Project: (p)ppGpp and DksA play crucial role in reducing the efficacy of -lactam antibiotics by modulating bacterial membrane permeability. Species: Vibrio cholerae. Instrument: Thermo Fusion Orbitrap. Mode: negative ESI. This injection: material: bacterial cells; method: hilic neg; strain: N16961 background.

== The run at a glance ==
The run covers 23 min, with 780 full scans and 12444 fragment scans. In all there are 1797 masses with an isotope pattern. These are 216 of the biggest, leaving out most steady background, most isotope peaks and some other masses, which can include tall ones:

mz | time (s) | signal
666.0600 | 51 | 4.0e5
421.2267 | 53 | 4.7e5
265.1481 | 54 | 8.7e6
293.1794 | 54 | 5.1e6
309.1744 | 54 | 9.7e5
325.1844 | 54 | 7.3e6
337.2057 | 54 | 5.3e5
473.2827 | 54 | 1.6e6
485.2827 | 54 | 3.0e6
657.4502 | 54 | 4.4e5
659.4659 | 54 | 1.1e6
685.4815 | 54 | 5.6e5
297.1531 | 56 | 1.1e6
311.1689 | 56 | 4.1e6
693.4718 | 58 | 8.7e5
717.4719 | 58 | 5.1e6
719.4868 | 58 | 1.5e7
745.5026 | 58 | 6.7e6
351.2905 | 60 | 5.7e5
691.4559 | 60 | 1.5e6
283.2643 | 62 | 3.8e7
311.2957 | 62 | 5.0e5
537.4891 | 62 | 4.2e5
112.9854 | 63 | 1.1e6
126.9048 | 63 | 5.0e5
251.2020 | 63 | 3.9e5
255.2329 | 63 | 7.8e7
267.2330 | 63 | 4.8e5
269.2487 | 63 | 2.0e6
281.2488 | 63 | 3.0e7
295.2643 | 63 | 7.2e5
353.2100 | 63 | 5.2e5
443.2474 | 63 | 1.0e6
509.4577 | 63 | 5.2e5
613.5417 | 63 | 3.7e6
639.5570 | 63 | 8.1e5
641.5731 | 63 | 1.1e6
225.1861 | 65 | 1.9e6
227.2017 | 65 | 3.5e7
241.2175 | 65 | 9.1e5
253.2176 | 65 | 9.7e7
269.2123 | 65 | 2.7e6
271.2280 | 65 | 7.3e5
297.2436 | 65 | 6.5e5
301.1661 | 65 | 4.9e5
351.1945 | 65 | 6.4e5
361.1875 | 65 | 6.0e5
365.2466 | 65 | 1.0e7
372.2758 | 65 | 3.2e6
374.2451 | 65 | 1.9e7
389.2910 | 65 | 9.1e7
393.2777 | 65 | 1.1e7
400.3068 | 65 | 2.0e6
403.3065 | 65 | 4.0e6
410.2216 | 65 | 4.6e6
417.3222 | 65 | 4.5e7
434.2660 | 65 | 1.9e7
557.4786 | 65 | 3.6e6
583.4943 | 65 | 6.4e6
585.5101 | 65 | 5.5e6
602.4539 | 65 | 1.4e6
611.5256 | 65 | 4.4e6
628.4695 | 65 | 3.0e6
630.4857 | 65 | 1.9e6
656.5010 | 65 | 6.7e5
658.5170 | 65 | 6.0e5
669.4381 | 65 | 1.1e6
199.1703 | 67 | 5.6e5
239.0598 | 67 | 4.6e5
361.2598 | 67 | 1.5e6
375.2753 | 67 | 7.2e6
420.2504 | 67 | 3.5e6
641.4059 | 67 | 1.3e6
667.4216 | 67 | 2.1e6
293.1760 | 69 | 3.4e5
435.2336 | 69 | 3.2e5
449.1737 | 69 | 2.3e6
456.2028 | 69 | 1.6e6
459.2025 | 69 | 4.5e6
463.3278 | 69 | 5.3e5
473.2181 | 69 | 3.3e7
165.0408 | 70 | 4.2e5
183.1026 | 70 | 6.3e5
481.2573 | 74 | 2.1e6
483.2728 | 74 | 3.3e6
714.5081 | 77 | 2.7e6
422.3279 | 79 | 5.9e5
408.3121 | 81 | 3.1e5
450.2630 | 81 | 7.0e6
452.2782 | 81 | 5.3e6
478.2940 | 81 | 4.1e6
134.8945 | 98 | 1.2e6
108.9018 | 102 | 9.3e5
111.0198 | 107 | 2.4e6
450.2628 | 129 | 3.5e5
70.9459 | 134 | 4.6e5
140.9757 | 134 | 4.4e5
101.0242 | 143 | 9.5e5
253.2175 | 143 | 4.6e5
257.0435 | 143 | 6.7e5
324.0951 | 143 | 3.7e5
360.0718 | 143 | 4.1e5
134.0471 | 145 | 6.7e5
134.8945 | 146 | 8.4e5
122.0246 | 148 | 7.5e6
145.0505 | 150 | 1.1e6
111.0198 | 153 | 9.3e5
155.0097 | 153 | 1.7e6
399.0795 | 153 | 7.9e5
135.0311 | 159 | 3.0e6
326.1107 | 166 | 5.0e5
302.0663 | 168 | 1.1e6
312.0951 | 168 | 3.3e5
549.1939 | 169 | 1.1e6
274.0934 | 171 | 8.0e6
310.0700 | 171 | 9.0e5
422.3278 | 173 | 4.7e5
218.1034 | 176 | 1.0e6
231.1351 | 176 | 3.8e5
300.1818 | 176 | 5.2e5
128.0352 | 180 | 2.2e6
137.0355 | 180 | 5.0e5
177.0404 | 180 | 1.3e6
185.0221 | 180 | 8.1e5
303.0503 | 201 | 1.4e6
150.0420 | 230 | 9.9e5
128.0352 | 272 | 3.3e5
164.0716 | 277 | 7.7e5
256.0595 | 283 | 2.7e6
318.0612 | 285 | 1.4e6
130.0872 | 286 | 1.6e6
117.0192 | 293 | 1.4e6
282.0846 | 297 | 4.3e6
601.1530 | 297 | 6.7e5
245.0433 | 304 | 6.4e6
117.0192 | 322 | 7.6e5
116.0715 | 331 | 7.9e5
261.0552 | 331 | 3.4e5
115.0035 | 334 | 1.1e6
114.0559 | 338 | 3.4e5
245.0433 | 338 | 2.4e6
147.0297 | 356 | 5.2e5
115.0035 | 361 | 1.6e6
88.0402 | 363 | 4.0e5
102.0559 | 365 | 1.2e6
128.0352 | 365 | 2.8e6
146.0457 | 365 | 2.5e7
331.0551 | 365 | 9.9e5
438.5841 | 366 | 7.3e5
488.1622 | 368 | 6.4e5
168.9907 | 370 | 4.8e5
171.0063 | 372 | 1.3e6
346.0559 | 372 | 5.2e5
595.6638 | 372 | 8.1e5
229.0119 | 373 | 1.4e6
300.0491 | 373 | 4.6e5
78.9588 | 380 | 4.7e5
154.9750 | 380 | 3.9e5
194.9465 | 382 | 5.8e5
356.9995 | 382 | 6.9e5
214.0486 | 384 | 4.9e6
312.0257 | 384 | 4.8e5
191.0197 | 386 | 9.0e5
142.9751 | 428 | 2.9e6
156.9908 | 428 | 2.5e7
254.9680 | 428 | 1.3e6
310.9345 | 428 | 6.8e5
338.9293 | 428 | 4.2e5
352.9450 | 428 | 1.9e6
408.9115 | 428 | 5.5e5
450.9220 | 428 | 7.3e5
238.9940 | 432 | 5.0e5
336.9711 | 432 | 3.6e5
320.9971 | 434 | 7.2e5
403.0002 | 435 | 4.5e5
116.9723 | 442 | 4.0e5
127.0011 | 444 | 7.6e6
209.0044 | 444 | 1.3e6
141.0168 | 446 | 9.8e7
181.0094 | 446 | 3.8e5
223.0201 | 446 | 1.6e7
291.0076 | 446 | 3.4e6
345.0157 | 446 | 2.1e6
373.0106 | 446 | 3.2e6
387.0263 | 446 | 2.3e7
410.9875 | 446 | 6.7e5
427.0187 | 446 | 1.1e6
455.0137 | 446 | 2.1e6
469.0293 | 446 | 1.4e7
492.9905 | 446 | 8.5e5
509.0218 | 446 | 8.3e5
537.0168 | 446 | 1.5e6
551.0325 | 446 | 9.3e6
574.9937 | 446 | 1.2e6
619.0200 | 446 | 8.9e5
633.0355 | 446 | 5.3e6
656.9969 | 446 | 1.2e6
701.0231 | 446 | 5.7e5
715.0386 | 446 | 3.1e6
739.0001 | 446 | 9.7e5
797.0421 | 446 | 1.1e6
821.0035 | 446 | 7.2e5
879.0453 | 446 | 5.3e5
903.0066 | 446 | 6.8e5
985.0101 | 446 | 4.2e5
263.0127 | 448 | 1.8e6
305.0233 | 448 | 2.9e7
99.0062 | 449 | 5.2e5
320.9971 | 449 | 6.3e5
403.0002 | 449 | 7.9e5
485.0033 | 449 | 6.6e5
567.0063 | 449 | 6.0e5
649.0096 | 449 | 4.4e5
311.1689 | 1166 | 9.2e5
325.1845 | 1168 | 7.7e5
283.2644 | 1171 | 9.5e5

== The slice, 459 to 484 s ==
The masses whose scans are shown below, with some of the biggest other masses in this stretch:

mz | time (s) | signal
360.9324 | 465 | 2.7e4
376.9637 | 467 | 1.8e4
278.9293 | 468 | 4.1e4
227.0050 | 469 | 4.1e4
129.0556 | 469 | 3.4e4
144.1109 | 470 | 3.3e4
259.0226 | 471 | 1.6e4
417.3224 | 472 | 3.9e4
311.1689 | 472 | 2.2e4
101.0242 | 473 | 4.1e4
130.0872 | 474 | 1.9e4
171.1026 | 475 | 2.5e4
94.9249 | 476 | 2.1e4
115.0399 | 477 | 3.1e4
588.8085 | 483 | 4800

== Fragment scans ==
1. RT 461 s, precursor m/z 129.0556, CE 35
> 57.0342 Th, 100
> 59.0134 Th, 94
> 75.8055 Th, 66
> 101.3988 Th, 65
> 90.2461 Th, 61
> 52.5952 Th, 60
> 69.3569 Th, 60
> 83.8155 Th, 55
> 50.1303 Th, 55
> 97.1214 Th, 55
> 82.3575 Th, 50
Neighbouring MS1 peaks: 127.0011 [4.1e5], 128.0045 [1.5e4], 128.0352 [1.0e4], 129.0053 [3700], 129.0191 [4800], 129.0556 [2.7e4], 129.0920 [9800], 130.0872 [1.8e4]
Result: The ion is C6H9O3-. A better scan would help confirm this. Some main peaks are unassigned, so the spectrum may be mixed.

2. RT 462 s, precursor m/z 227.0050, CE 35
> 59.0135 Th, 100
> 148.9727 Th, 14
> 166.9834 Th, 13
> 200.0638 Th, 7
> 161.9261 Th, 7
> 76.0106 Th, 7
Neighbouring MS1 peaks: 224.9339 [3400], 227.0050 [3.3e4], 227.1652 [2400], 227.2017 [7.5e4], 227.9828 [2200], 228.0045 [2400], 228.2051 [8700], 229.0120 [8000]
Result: Formula candidates: C6H11O5S2- 0.43. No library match. The spectrum may be mixed.

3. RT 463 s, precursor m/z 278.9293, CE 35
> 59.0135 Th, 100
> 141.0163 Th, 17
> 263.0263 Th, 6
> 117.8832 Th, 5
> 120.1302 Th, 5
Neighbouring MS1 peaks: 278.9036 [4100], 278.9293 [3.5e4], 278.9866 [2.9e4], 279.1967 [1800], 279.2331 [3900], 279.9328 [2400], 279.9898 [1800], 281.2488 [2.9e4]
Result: Reads as salt cluster ion (C4H6O8ClNaK-). A better scan would help confirm this. (p = 0.95) The spectrum may be mixed.

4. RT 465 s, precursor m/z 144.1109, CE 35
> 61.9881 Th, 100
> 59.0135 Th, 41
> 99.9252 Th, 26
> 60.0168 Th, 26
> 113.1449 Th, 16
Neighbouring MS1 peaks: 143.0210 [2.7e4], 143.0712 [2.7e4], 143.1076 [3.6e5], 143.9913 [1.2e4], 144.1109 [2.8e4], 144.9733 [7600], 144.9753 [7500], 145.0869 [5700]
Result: Ion formula probably C8H15O2-. The selected precursor is its M+1 isotope peak.

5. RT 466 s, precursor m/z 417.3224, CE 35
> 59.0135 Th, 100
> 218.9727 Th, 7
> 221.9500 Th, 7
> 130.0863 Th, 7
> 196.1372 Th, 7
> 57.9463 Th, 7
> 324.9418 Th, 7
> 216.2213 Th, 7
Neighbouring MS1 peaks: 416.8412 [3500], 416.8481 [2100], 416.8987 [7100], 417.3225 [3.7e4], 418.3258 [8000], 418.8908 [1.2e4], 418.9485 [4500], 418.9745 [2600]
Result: Ion formula probably C23H45O6-. (p = 0.67).
Peak assignments: 59.0135: C2H3O2-

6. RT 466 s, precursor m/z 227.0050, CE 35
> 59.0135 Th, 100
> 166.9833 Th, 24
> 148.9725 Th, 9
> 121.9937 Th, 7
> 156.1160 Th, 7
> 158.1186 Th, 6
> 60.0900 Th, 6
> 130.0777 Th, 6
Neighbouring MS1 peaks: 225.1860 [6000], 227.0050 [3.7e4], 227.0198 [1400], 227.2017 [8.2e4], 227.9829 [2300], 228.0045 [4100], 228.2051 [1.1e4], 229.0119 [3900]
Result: Formula candidates: C6H11O5S2- 0.08. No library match. The spectrum may be mixed.

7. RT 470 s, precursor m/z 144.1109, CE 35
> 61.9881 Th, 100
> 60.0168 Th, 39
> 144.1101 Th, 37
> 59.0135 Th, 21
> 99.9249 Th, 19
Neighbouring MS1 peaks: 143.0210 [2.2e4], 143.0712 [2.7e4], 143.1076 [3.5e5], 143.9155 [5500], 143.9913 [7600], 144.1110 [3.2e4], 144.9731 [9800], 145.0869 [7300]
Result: Ion formula probably C8H15O2-. The selected precursor is its M+1 isotope peak.

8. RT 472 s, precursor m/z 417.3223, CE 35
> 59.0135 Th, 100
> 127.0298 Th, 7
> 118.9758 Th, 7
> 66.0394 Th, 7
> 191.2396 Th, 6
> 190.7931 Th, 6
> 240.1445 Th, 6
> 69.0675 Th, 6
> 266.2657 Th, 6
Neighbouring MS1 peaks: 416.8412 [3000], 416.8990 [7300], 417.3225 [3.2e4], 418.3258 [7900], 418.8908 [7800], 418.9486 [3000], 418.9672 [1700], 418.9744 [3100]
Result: Ion formula probably C23H45O6-. (p = 0.87).
Peak assignments: 59.0135: C2H3O2-

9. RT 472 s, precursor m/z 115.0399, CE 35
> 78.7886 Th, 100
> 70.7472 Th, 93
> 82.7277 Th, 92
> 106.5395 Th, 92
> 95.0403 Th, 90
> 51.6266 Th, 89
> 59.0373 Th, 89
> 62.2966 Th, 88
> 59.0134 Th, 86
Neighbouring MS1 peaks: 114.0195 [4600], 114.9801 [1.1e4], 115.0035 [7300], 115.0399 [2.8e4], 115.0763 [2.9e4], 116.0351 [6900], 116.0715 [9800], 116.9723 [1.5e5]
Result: The ion is C5H7O3-. A better scan would help confirm this. Some main peaks are unassigned, so the spectrum may be mixed. The spectrum may be mixed.

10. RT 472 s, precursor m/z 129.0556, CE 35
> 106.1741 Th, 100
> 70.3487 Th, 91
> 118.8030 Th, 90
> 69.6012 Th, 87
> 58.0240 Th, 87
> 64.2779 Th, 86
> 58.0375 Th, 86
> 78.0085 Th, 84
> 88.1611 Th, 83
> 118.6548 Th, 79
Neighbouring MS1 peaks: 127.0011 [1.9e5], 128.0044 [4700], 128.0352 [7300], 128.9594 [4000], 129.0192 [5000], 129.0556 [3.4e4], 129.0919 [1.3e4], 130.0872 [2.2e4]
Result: The ion is C6H9O3-. A better scan would help confirm this. Some main peaks are unassigned, so the spectrum may be mixed.

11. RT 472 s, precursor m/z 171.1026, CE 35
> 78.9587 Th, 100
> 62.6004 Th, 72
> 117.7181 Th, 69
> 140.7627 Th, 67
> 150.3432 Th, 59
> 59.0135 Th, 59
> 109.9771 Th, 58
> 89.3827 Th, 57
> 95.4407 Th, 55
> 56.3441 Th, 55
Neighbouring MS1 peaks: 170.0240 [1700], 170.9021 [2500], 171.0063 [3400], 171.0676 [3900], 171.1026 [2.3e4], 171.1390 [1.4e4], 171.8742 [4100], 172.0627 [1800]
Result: Ion formula probably C9H15O3-. Some main peaks are unassigned, so the spectrum may be mixed. The spectrum may be mixed.

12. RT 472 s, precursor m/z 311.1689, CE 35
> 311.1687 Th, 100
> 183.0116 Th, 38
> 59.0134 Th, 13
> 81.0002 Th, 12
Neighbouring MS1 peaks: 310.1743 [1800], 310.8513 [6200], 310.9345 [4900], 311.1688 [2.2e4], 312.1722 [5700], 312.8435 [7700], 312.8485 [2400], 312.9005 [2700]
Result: C17H27O3S-; most likely C17H28O3S as [M-H]-. No structure assigned. (p = 0.89). Class: Benzene and substituted derivatives. A better scan would help confirm this.
Possible structures for C17H28O3S [M-H]- (probability): 4-undecan-3-ylbenzenesulfonic acid, CCCCCCCCC(CC)c1ccc(S(=O)(=O)O)cc1 0.05; C11-LAS, CCCCCCC(CCCC)c1ccc(S(=O)(=O)O)cc1 0.05; 4-undecan-4-ylbenzenesulfonic acid, CCCCCCCC(CCC)c1ccc(S(=O)(=O)O)cc1 (in silico) 0.03; 4-undecylbenzenesulfonic acid, CCCCCCCCCCCc1ccc(S(=O)(=O)O)cc1 0.03; other 0.84
Peak assignments: 59.0134: C2H3O2-; 183.0116: C8H7O3S- (C9H20 lost); 311.1687: precursor

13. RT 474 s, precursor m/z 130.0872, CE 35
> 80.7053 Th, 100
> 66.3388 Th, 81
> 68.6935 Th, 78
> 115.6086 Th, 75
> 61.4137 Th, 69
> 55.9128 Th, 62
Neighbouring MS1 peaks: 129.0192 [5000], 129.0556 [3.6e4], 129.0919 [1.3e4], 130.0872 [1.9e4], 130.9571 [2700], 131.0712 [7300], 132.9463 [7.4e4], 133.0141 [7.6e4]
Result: Ion formula probably C6H12NO2-. A better scan would help confirm this. Some main peaks are unassigned, so the spectrum may be mixed.

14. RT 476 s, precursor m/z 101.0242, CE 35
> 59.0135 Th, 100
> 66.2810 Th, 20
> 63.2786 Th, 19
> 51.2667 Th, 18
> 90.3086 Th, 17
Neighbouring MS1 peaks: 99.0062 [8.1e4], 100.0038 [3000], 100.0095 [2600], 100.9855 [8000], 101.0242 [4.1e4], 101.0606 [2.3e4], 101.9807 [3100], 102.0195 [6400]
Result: The ion is C4H5O3-. A better scan would help confirm this. (p = 0.98).
Peak assignments: 59.0135: C2H3O2- (C2H2O lost)

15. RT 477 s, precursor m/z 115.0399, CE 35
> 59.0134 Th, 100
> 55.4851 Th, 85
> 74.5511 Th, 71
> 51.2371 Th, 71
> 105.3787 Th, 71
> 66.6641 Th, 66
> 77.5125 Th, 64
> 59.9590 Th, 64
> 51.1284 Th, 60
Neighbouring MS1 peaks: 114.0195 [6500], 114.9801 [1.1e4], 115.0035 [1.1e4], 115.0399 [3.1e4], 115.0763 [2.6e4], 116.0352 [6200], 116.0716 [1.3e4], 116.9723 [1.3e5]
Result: The ion is C5H7O3-. A better scan would help confirm this. Some main peaks are unassigned, so the spectrum may be mixed. The spectrum may be mixed.

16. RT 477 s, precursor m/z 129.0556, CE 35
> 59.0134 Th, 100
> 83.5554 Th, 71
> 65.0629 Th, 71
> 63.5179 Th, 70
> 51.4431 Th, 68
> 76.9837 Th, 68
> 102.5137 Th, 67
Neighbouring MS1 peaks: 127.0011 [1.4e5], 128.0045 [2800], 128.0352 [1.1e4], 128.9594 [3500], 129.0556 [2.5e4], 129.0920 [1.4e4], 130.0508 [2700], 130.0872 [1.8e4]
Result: Ion formula probably C6H9O3-. Some main peaks are unassigned, so the spectrum may be mixed.

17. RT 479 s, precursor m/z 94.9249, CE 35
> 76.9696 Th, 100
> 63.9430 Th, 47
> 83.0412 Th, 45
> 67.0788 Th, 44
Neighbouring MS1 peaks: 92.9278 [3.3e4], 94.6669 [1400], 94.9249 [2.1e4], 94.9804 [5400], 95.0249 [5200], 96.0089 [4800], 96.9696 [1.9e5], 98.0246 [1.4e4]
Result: Likely inorganic or metal-containing ion. A better scan would help confirm this. (p = 0.78)

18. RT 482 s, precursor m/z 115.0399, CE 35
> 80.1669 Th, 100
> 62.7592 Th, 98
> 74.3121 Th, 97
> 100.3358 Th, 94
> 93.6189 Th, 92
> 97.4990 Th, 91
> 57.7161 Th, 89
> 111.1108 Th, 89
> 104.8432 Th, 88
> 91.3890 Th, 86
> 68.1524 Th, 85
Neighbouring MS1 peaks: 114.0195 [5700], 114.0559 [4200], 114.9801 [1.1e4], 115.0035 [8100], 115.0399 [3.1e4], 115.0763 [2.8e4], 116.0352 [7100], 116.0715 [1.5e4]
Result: Ion formula probably C5H7O3-. A better scan would help confirm this. Some main peaks are unassigned, so the spectrum may be mixed. The spectrum may be mixed.

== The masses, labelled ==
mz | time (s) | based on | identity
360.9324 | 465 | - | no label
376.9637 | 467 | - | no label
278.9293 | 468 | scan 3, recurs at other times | probably a salt cluster ion (perhaps background, or a peak's tail)
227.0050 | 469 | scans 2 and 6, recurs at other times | no label (perhaps background, or a peak's tail)
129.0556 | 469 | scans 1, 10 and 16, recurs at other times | probably C6H9O3- (the spectrum may be mixed) (perhaps background, or a peak's tail)
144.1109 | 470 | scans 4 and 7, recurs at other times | perhaps an isotope peak of C8H15O2- (perhaps background, or a peak's tail)
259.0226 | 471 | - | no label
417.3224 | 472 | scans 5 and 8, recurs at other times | tentatively C23H45O6- (perhaps background, or a peak's tail)
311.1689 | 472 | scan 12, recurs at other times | probably C17H28O3S [M-H]- (perhaps background, or a peak's tail)
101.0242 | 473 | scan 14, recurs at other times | probably C4H5O3- (perhaps background, or a peak's tail)
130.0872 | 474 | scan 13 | tentatively C6H12NO2- (the spectrum may be mixed)
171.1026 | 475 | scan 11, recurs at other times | tentatively C9H15O3- (the spectrum may be mixed) (perhaps background, or a peak's tail)
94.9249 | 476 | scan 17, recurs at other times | probably an inorganic or metal-containing ion (perhaps background, or a peak's tail)
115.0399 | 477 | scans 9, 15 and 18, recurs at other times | probably C5H7O3- (the spectrum may be mixed) (perhaps background, or a peak's tail)
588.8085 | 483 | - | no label